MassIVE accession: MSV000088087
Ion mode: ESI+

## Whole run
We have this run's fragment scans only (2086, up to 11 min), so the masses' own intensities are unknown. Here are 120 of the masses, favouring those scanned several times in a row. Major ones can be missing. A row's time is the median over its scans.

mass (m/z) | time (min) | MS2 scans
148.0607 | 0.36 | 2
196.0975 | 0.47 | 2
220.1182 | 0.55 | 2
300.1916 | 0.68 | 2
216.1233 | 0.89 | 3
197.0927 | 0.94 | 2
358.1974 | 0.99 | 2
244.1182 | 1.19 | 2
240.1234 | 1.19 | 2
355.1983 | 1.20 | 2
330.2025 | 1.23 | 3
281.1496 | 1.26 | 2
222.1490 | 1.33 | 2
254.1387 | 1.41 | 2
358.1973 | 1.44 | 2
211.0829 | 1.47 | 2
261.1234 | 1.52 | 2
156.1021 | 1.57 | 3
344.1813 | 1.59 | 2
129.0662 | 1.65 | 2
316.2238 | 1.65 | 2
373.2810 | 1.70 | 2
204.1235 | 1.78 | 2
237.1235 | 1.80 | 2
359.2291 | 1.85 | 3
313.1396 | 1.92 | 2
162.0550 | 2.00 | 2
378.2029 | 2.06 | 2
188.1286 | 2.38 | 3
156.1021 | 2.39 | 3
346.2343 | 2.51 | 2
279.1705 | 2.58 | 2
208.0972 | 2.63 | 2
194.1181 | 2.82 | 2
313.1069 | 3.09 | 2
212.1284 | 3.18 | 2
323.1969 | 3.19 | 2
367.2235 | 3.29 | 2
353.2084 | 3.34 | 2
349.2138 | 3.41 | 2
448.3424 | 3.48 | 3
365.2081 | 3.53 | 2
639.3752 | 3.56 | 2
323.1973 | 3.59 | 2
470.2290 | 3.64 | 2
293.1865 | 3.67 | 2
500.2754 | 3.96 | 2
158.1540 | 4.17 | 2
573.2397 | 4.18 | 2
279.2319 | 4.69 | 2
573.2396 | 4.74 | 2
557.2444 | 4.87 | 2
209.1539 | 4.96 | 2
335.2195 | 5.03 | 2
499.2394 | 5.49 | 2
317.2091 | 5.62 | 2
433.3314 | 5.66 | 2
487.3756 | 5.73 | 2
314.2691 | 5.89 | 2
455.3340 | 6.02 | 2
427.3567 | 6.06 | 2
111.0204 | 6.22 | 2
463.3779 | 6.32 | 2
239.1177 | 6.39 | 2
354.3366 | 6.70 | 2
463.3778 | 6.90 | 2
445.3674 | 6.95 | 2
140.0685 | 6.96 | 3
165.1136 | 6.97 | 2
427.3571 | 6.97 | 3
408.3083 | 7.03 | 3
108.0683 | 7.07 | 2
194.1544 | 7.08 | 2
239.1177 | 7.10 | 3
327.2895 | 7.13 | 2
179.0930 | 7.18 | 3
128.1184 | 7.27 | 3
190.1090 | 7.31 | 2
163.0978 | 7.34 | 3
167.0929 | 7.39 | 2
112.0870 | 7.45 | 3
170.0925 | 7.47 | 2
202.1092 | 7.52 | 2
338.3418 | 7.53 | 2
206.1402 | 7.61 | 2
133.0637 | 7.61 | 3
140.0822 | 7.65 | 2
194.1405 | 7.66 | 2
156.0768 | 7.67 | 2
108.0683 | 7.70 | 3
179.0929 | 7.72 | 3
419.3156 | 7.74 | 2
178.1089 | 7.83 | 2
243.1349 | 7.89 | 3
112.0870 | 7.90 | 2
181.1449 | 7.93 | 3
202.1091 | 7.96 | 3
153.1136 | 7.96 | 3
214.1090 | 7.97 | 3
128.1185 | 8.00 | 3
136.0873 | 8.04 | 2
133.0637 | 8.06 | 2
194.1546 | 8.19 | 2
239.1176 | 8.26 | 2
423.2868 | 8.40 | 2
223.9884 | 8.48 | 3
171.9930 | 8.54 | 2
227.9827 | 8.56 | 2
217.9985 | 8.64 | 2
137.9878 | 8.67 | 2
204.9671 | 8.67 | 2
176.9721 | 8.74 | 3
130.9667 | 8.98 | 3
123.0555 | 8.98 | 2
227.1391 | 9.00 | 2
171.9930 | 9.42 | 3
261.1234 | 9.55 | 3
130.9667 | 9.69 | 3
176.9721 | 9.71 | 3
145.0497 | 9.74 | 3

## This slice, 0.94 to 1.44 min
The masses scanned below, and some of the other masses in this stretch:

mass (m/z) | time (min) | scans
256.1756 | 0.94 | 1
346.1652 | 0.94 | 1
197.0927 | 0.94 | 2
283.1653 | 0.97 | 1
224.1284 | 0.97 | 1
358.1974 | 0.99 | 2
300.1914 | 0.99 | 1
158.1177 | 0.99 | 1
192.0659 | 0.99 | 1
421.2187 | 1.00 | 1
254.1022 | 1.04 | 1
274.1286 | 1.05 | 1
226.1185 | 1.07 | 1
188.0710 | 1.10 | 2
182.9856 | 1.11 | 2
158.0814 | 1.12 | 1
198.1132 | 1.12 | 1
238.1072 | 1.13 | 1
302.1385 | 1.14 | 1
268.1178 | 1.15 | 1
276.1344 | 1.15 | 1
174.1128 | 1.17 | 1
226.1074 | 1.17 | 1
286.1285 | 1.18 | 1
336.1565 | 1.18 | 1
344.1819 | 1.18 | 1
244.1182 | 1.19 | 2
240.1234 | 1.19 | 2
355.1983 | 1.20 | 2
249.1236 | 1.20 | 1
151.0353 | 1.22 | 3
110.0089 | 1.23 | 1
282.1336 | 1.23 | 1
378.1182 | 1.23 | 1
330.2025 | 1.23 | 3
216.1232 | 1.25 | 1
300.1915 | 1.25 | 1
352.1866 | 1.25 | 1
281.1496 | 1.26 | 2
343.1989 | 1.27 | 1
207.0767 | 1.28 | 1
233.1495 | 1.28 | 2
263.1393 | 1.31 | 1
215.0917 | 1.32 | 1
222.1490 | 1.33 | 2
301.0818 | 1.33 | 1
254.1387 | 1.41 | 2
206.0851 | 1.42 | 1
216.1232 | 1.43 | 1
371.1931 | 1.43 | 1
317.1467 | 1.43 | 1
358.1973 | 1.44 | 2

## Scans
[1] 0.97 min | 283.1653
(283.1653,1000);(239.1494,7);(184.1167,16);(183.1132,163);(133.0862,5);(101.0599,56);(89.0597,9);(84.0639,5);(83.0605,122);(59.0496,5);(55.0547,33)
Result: Ion formula probably C14H23N2O4+. (p = 0.62).
Peak formulas, by exact mass: 283.1653 C14H23N2O4+ precursor; 183.1132 C9H15N2O2+; 101.0599 C5H9O2+; 83.0605 C4H7N2+; 55.0547 C4H7+
Possible structures for C14H23N2O4 [M]+ (probability): 16% Cc1n(CCCCC(=O)O)cc[n+]1CCCCC(=O)O (in silico); 84% none of these

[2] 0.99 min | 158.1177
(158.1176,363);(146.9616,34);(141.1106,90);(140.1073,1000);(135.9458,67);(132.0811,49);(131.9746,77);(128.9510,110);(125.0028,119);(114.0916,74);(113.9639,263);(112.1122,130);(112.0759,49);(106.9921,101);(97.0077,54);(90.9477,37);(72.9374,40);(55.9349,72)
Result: The ion is C8H16NO2+. (p = 1.00).
Peak formulas, by exact mass: 158.1176 C8H16NO2+ precursor; 140.1073 C8H14NO+ (loss of H2O); 114.0916 C6H12NO+ (loss of C2H4O); 112.1122 C7H14N+ (loss of CH2O2); 112.0759 C6H10NO+ (loss of C2H6O)

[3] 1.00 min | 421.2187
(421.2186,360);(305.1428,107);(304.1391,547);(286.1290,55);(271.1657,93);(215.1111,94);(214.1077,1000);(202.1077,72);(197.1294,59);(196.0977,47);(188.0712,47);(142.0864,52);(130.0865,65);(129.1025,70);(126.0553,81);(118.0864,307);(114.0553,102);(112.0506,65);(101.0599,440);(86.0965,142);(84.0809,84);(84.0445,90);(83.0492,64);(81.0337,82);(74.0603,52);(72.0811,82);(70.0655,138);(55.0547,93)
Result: By mass alone: 142.0864 C7H12NO2+, 130.0865 C6H12NO2+, 129.1025 C6H13N2O+, 126.0553 C6H8NO2+, 118.0864 C5H12NO2+, 114.0553 C5H8NO2+, 112.0506 C4H6N3O+, 101.0599 C5H9O2+, 86.0965 C5H12N+, 84.0809 C5H10N+, 84.0445 C4H6NO+, 83.0492 C5H7O+, 81.0337 C5H5O+, 74.0603 C3H8NO+, 72.0811 C4H10N+, 70.0655 C4H8N+, 55.0547 C4H7+. Candidate ion formulas, none certain: C18H33N2O9+, score 0.42.

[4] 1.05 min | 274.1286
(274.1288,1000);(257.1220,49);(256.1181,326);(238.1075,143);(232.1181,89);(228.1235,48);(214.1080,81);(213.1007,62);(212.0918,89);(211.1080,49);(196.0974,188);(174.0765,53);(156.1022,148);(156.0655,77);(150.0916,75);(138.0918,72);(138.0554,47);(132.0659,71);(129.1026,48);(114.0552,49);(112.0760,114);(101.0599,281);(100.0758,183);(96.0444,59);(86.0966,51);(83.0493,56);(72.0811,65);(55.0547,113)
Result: The ion is C12H20NO6+. (p = 0.99).
Peak formulas, by exact mass: 274.1288 C12H20NO6+ precursor; 256.1181 C12H18NO5+ (loss of H2O); 238.1075 C12H16NO4+ (loss of 2 H2O); 232.1181 C10H18NO5+ (loss of C2H2O); 228.1235 C11H18NO4+ (loss of CH2O2); 214.1080 C10H16NO4+ (loss of C2H4O2); 213.1007 C10H15NO4+•; 212.0918 C10H14NO4+ (loss of C2H6O2); 196.0974 C10H14NO3+ (loss of C2H6O3); 174.0765 C7H12NO4+; 156.1022 C8H14NO2+; 156.0655 C7H10NO3+; 150.0916 C9H12NO+; 138.0918 C8H12NO+; 138.0554 C7H8NO2+; 132.0659 C5H10NO3+; 114.0552 C5H8NO2+; 112.0760 C6H10NO+; 101.0599 C5H9O2+; 100.0758 C5H10NO+; 96.0444 C5H6NO+; 86.0966 C5H12N+; 83.0493 C5H7O+; 72.0811 C4H10N+; 55.0547 C4H7+

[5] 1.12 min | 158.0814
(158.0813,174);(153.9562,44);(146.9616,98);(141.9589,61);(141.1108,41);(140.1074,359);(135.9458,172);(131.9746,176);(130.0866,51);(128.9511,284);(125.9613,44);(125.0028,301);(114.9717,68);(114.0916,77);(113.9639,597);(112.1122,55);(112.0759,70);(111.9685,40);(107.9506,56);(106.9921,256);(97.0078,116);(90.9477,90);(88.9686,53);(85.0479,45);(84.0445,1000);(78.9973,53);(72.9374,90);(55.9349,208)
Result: Likely formula C7H11NO3 ([M+H]+, ion C7H12NO3+). Some main peaks are unassigned, so the spectrum may be mixed.

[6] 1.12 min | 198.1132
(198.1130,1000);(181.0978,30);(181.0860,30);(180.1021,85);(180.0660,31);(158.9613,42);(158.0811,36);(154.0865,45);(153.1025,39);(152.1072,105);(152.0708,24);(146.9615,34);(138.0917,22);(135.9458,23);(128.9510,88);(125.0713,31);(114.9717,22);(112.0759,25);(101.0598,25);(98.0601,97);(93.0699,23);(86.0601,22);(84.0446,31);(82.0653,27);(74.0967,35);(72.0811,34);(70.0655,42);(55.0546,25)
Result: Ion formula probably C10H16NO3+. (p = 0.61).
Peak formulas, by exact mass: 198.1130 C10H16NO3+ precursor; 181.0860 C10H13O3+ (loss of NH3); 180.1021 C10H14NO2+ (loss of H2O); 158.0811 C7H12NO3+ (loss of C3H4); 154.0865 C8H12NO2+ (loss of C2H4O); 152.1072 C9H14NO+ (loss of CH2O2); 152.0708 C8H10NO2+ (loss of C2H6O); 138.0917 C8H12NO+ (loss of C2H4O2); 112.0759 C6H10NO+ (loss of C4H6O2); 101.0598 C5H9O2+ (loss of C5H7NO); 98.0601 C5H8NO+; 93.0699 C7H9+; 86.0601 C4H8NO+; 84.0446 C4H6NO+; 82.0653 C5H8N+; 74.0967 C4H12N+; 72.0811 C4H10N+; 70.0655 C4H8N+; 55.0546 C4H7+

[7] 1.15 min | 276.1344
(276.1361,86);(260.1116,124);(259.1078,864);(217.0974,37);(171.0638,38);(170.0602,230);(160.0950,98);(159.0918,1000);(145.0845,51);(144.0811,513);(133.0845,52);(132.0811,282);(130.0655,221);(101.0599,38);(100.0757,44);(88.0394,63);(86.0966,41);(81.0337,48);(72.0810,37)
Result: The ion is C14H18N3O3+. (p = 1.00). Class: Carboxylic acids and derivatives.
Peak formulas, by exact mass: 276.1361 C14H18N3O3+ precursor; 259.1078 C14H15N2O3+ (loss of NH3); 170.0602 C11H8NO+; 159.0918 C10H11N2+; 144.0811 C10H10N+; 132.0811 C9H10N+; 130.0655 C9H8N+; 100.0757 C5H10NO+; 88.0394 C3H6NO2+; 86.0966 C5H12N+; 81.0337 C5H5O+

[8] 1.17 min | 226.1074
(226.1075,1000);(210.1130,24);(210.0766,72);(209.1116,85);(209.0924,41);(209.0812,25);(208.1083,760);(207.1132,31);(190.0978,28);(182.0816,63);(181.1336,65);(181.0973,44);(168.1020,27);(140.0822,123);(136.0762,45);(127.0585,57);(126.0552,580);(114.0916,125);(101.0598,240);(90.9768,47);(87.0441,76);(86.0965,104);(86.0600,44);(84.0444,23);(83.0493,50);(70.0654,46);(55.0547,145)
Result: Likely formula C11H15NO4 ([M+H]+, ion C11H16NO4+). (p = 0.92).
Peak formulas, by exact mass: 226.1075 C11H16NO4+ precursor; 210.0766 C10H12NO4+ (loss of CH4); 182.0816 C9H12NO3+ (loss of C2H4O); 136.0762 C8H10NO+ (loss of C3H6O3); 126.0552 C6H8NO2+; 114.0916 C6H12NO+; 101.0598 C5H9O2+; 87.0441 C4H7O2+; 86.0965 C5H12N+; 86.0600 C4H8NO+; 83.0493 C5H7O+; 70.0654 C4H8N+; 55.0547 C4H7+

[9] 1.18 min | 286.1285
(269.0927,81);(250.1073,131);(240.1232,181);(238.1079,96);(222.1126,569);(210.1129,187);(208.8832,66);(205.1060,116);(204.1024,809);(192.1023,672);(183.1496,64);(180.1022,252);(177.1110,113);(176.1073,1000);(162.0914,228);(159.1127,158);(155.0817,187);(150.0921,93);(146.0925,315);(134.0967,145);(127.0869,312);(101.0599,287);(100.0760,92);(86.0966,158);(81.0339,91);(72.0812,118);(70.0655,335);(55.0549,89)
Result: Likely formula C13H19NO6 ([M+H]+, ion C13H20NO6+). (p = 0.93).
Peak formulas, by exact mass: 250.1073 C13H16NO4+ (loss of 2 H2O); 240.1232 C12H18NO4+ (loss of CH2O2); 238.1079 C12H16NO4+ (loss of CH4O2); 222.1126 C12H16NO3+ (loss of CH2O2 + H2O); 210.1129 C11H16NO3+ (loss of C2H4O3); 204.1024 C12H14NO2+; 192.1023 C11H14NO2+ (loss of C2H6O4); 180.1022 C10H14NO2+; 176.1073 C11H14NO+; 162.0914 C10H12NO+; 150.0921 C9H12NO+; 134.0967 C9H12N+; 101.0599 C5H9O2+; 100.0760 C5H10NO+; 86.0966 C5H12N+; 81.0339 C5H5O+; 72.0812 C4H10N+; 70.0655 C4H8N+; 55.0549 C4H7+

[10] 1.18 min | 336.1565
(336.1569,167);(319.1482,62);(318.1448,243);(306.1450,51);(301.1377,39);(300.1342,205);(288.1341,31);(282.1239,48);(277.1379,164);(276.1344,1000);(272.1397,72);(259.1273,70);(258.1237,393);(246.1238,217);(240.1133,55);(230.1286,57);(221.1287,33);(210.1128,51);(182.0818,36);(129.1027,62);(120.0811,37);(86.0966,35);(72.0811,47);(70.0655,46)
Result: Likely formula C16H21N3O5 ([M+H]+, ion C16H22N3O5+). (p = 0.94).
Peak formulas, by exact mass: 336.1569 C16H22N3O5+ precursor; 318.1448 C16H20N3O4+ (loss of H2O); 306.1450 C15H20N3O4+ (loss of CH2O); 300.1342 C16H18N3O3+ (loss of 2 H2O); 282.1239 C16H16N3O2+ (loss of 3 H2O); 276.1344 C14H18N3O3+ (loss of C2H4O2); 272.1397 C15H18N3O2+ (loss of CH2O2 + H2O); 258.1237 C14H16N3O2+ (loss of C2H6O3); 246.1238 C13H16N3O2+ (loss of C3H6O3); 240.1133 C14H14N3O+; 230.1286 C13H16N3O+; 210.1128 C11H16NO3+; 129.1027 C6H13N2O+; 72.0811 C4H10N+; 70.0655 C4H8N+

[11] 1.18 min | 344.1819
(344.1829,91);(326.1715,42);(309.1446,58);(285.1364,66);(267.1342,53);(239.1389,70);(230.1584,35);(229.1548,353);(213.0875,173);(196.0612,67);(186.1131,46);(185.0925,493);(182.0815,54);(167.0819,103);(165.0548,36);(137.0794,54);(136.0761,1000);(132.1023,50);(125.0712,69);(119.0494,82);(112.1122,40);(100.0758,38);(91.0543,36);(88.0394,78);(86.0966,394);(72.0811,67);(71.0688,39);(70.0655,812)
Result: Likely formula C15H25N3O6 ([M+H]+, ion C15H26N3O6+). (p = 0.96).
Peak formulas, by exact mass: 344.1829 C15H26N3O6+ precursor; 326.1715 C15H24N3O5+ (loss of H2O); 309.1446 C15H21N2O5+ (loss of H2O + NH3); 267.1342 C13H19N2O4+ (loss of C2H7NO2); 239.1389 C12H19N2O3+; 229.1548 C11H21N2O3+; 213.0875 C9H13N2O4+; 196.0612 C9H10NO4+; 186.1131 C9H16NO3+; 185.0925 C8H13N2O3+; 182.0815 C9H12NO3+; 167.0819 C8H11N2O2+; 136.0761 C8H10NO+; 132.1023 C6H14NO2+; 125.0712 C6H9N2O+; 119.0494 C8H7O+; 88.0394 C3H6NO2+; 86.0966 C5H12N+; 72.0811 C4H10N+; 70.0655 C4H8N+
Possible structures for C15H25N3O6 [M+H]+ (probability): 6% Asp-Pro-Ile, CCC(C)C(NC(=O)C1CCCN1C(=O)C(N)CC(=O)O)C(=O)O; 4% Asp-Pro-Leu, CC(C)CC(NC(=O)C1CCCN1C(=O)C(N)CC(=O)O)C(=O)O; 90% none of these

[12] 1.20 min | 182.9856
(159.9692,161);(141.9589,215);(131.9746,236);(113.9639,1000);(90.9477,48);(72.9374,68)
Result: Likely inorganic or metal-containing ion. (p = 0.80)

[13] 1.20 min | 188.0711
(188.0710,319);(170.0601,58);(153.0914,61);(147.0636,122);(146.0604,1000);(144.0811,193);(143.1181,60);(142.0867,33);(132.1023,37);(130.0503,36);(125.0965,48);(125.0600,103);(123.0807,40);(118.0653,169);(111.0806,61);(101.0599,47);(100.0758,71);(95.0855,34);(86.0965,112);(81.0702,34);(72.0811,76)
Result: The ion is C11H10NO2+. (p = 0.98).
Peak formulas, by exact mass: 188.0710 C11H10NO2+ precursor; 170.0601 C11H8NO+ (loss of H2O); 146.0604 C9H8NO+ (loss of C2H2O); 144.0811 C10H10N+ (loss of CO2); 118.0653 C8H8N+ (loss of C3H2O2)

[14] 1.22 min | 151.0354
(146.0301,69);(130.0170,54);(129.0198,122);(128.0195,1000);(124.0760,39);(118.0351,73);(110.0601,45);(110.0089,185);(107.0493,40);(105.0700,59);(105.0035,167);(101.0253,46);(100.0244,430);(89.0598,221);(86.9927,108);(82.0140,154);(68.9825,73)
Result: Reads as magnesium adduct ion (MgC5H7N2O2+). (p = 0.79)

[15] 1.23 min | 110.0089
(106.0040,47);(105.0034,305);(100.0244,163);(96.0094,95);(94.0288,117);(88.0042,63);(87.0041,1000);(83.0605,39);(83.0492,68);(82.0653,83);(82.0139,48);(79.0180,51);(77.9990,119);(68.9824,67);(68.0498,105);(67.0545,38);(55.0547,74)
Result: Reads as magnesium adduct ion (MgC3H4NO2+). (p = 0.94)

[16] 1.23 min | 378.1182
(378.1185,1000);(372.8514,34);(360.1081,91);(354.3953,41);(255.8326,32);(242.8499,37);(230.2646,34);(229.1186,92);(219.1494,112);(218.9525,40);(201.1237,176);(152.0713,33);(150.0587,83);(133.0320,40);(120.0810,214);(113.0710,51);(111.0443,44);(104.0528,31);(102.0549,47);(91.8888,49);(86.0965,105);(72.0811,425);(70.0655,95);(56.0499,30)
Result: Precursor loses H2O to 360.1081. By mass alone: 152.0713 C8H10NO2+, 120.0810 C8H10N+, 113.0710 C5H9N2O+, 111.0443 C6H7O2+, 102.0549 C4H8NO2+, 86.0965 C5H12N+, 72.0811 C4H10N+, 70.0655 C4H8N+, 56.0499 C3H6N+. Often a marker: 120.0810 (phenylalanine immonium), 86.0965 (leucine or isoleucine immonium), 70.0655 (proline immonium); isomers are possible.

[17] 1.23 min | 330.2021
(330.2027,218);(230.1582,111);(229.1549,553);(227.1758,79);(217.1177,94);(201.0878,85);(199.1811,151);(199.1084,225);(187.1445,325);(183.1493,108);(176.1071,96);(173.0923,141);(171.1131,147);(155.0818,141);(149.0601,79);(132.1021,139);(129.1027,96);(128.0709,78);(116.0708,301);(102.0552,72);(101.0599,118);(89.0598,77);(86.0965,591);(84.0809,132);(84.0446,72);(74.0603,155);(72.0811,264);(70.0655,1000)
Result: Likely formula C15H27N3O5 ([M+H]+, ion C15H28N3O5+). (p = 0.92).
Peak formulas, by exact mass: 330.2027 C15H28N3O5+ precursor; 229.1549 C11H21N2O3+; 227.1758 C12H23N2O2+; 217.1177 C9H17N2O4+; 201.0878 C8H13N2O4+; 199.1811 C11H23N2O+; 199.1084 C9H15N2O3+; 187.1445 C9H19N2O2+; 183.1493 C10H19N2O+; 176.1071 C11H14NO+; 173.0923 C7H13N2O3+; 171.1131 C8H15N2O2+; 155.0818 C7H11N2O2+; 149.0601 C9H9O2+; 132.1021 C6H14NO2+; 129.1027 C6H13N2O+; 128.0709 C6H10NO2+; 116.0708 C5H10NO2+; 102.0552 C4H8NO2+; 101.0599 C5H9O2+; 89.0598 C4H9O2+; 86.0965 C5H12N+; 84.0809 C5H10N+; 84.0446 C4H6NO+; 74.0603 C3H8NO+; 72.0811 C4H10N+; 70.0655 C4H8N+
Possible structures for C15H27N3O5 [M+H]+ (probability): 27% Thr-Pro-Ile, CCC(C)C(NC(=O)C1CCCN1C(=O)C(N)C(C)O)C(=O)O; 15% Thr-Pro-Leu, CC(C)CC(NC(=O)C1CCCN1C(=O)C(N)C(C)O)C(=O)O; 58% none of these

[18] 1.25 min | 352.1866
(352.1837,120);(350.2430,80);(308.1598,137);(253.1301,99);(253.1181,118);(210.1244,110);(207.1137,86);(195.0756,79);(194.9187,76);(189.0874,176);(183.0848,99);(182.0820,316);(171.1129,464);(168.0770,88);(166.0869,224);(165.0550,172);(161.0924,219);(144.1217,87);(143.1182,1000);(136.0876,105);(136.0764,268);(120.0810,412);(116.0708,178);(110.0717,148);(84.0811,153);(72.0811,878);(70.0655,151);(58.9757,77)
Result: Likely formula C17H25N3O5 ([M+H]+, ion C17H26N3O5+). (p = 0.97). Class: Polypeptides.
Peak formulas, by exact mass: 352.1837 C17H26N3O5+ precursor; 253.1181 C12H17N2O4+ (loss of C5H9NO); 210.1244 C10H16N3O2+; 207.1137 C11H15N2O2+; 189.0874 C7H13N2O4+; 182.0820 C9H12NO3+; 171.1129 C8H15N2O2+; 168.0770 C7H10N3O2+; 166.0869 C9H12NO2+; 165.0550 C9H9O3+; 161.0924 C6H13N2O3+; 143.1182 C7H15N2O+; 136.0876 C7H10N3+; 136.0764 C8H10NO+; 120.0810 C8H10N+; 116.0708 C5H10NO2+; 110.0717 C5H8N3+; 84.0811 C5H10N+; 72.0811 C4H10N+; 70.0655 C4H8N+
Possible structures for C17H25N3O5 [M+H]+ (probability): 51% Ala-Val-Tyr, CC(N)C(=O)NC(C(=O)NC(Cc1ccc(O)cc1)C(=O)O)C(C)C; 10% Val-Ala-Tyr, CC(NC(=O)C(N)C(C)C)C(=O)NC(Cc1ccc(O)cc1)C(=O)O; 8% Gly-Leu-Tyr, CC(C)CC(NC(=O)CN)C(=O)NC(Cc1ccc(O)cc1)C(=O)O; 31% none of these

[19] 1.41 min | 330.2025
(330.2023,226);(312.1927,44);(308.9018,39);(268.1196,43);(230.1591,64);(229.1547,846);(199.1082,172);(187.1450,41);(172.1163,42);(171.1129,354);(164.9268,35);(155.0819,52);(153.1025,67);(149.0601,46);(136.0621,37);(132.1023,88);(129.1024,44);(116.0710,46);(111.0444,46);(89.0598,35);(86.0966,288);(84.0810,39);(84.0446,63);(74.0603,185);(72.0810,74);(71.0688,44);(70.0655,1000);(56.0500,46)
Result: Likely formula C15H27N3O5 ([M+H]+, ion C15H28N3O5+). (p = 0.98). Class: Carboxylic acids and derivatives.
Peak formulas, by exact mass: 330.2023 C15H28N3O5+ precursor; 312.1927 C15H26N3O4+ (loss of H2O); 229.1547 C11H21N2O3+; 199.1082 C9H15N2O3+; 187.1450 C9H19N2O2+; 171.1129 C8H15N2O2+; 155.0819 C7H11N2O2+; 153.1025 C8H13N2O+; 149.0601 C9H9O2+; 132.1023 C6H14NO2+; 129.1024 C6H13N2O+; 116.0710 C5H10NO2+; 111.0444 C6H7O2+; 86.0966 C5H12N+; 84.0446 C4H6NO+; 74.0603 C3H8NO+; 72.0810 C4H10N+; 70.0655 C4H8N+; 56.0500 C3H6N+
Possible structures for C15H27N3O5 [M+H]+ (probability): 27% Thr-Pro-Ile, CCC(C)C(NC(=O)C1CCCN1C(=O)C(N)C(C)O)C(=O)O; 15% Thr-Pro-Leu, CC(C)CC(NC(=O)C1CCCN1C(=O)C(N)C(C)O)C(=O)O; 58% none of these

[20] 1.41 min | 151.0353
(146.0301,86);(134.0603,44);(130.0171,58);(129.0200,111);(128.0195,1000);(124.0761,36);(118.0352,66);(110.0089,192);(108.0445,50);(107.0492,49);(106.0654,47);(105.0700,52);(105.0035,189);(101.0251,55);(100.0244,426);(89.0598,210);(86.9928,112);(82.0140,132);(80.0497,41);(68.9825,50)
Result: Reads as magnesium adduct ion (MgC5H7N2O2+). (p = 0.79)

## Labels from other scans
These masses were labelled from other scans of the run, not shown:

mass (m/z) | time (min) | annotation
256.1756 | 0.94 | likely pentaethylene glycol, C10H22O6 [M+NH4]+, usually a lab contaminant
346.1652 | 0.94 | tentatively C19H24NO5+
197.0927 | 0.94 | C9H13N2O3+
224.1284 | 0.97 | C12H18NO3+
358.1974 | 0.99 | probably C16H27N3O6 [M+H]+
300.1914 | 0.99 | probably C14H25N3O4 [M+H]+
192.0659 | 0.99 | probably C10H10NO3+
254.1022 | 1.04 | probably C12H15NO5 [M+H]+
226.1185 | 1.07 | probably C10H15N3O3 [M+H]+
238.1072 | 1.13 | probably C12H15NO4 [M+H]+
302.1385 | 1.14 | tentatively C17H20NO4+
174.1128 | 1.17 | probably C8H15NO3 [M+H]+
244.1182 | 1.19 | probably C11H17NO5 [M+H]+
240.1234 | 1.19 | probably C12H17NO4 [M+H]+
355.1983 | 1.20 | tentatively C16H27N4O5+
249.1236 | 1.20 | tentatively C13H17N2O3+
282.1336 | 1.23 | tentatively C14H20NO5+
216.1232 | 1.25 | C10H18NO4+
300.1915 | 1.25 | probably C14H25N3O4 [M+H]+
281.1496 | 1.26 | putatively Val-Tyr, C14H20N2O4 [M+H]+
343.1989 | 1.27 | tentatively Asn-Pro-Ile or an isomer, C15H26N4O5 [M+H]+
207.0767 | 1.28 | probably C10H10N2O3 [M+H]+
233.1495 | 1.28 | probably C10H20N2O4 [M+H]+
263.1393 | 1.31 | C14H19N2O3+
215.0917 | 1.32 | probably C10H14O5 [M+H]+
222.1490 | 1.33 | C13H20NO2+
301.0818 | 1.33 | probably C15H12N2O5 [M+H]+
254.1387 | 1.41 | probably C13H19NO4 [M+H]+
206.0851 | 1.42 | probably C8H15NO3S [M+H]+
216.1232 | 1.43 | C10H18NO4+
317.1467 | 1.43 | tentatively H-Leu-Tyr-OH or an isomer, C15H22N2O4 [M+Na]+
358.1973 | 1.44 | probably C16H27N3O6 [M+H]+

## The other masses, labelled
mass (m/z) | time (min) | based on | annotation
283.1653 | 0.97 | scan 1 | tentatively C14H23N2O4+
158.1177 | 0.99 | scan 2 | C8H16NO2+
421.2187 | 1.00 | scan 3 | unassigned
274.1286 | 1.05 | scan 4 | C12H20NO6+
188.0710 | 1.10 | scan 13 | C11H10NO2+
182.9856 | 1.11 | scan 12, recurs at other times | probably an inorganic or metal-containing ion (perhaps background, or a peak's tail)
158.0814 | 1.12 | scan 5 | probably C7H11NO3 [M+H]+ (the spectrum may be mixed)
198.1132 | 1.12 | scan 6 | tentatively C10H16NO3+
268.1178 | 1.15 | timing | probably [M+H-H2O]+ of the molecule that gives 286.1285 (C13H19NO6)
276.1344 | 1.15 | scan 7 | C14H18N3O3+
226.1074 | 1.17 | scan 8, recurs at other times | probably C11H15NO4 [M+H]+ (perhaps background, or a peak's tail)
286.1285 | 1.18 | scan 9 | probably C13H19NO6 [M+H]+
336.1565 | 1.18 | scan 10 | probably C16H21N3O5 [M+H]+
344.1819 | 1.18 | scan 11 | probably C15H25N3O6 [M+H]+
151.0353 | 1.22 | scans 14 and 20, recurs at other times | probably a magnesium adduct ion (perhaps background, or a peak's tail)
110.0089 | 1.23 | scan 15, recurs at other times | probably a magnesium adduct ion (perhaps background, or a peak's tail)
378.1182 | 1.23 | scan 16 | unassigned
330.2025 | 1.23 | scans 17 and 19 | probably C15H27N3O5 [M+H]+
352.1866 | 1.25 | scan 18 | probably C17H25N3O5 [M+H]+
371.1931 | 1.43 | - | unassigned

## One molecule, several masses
- At 1.18 min, 2 masses probably come from one molecule, C13H19NO6: 286.1285 [M+H]+ and 268.1178 [M+H-H2O]+.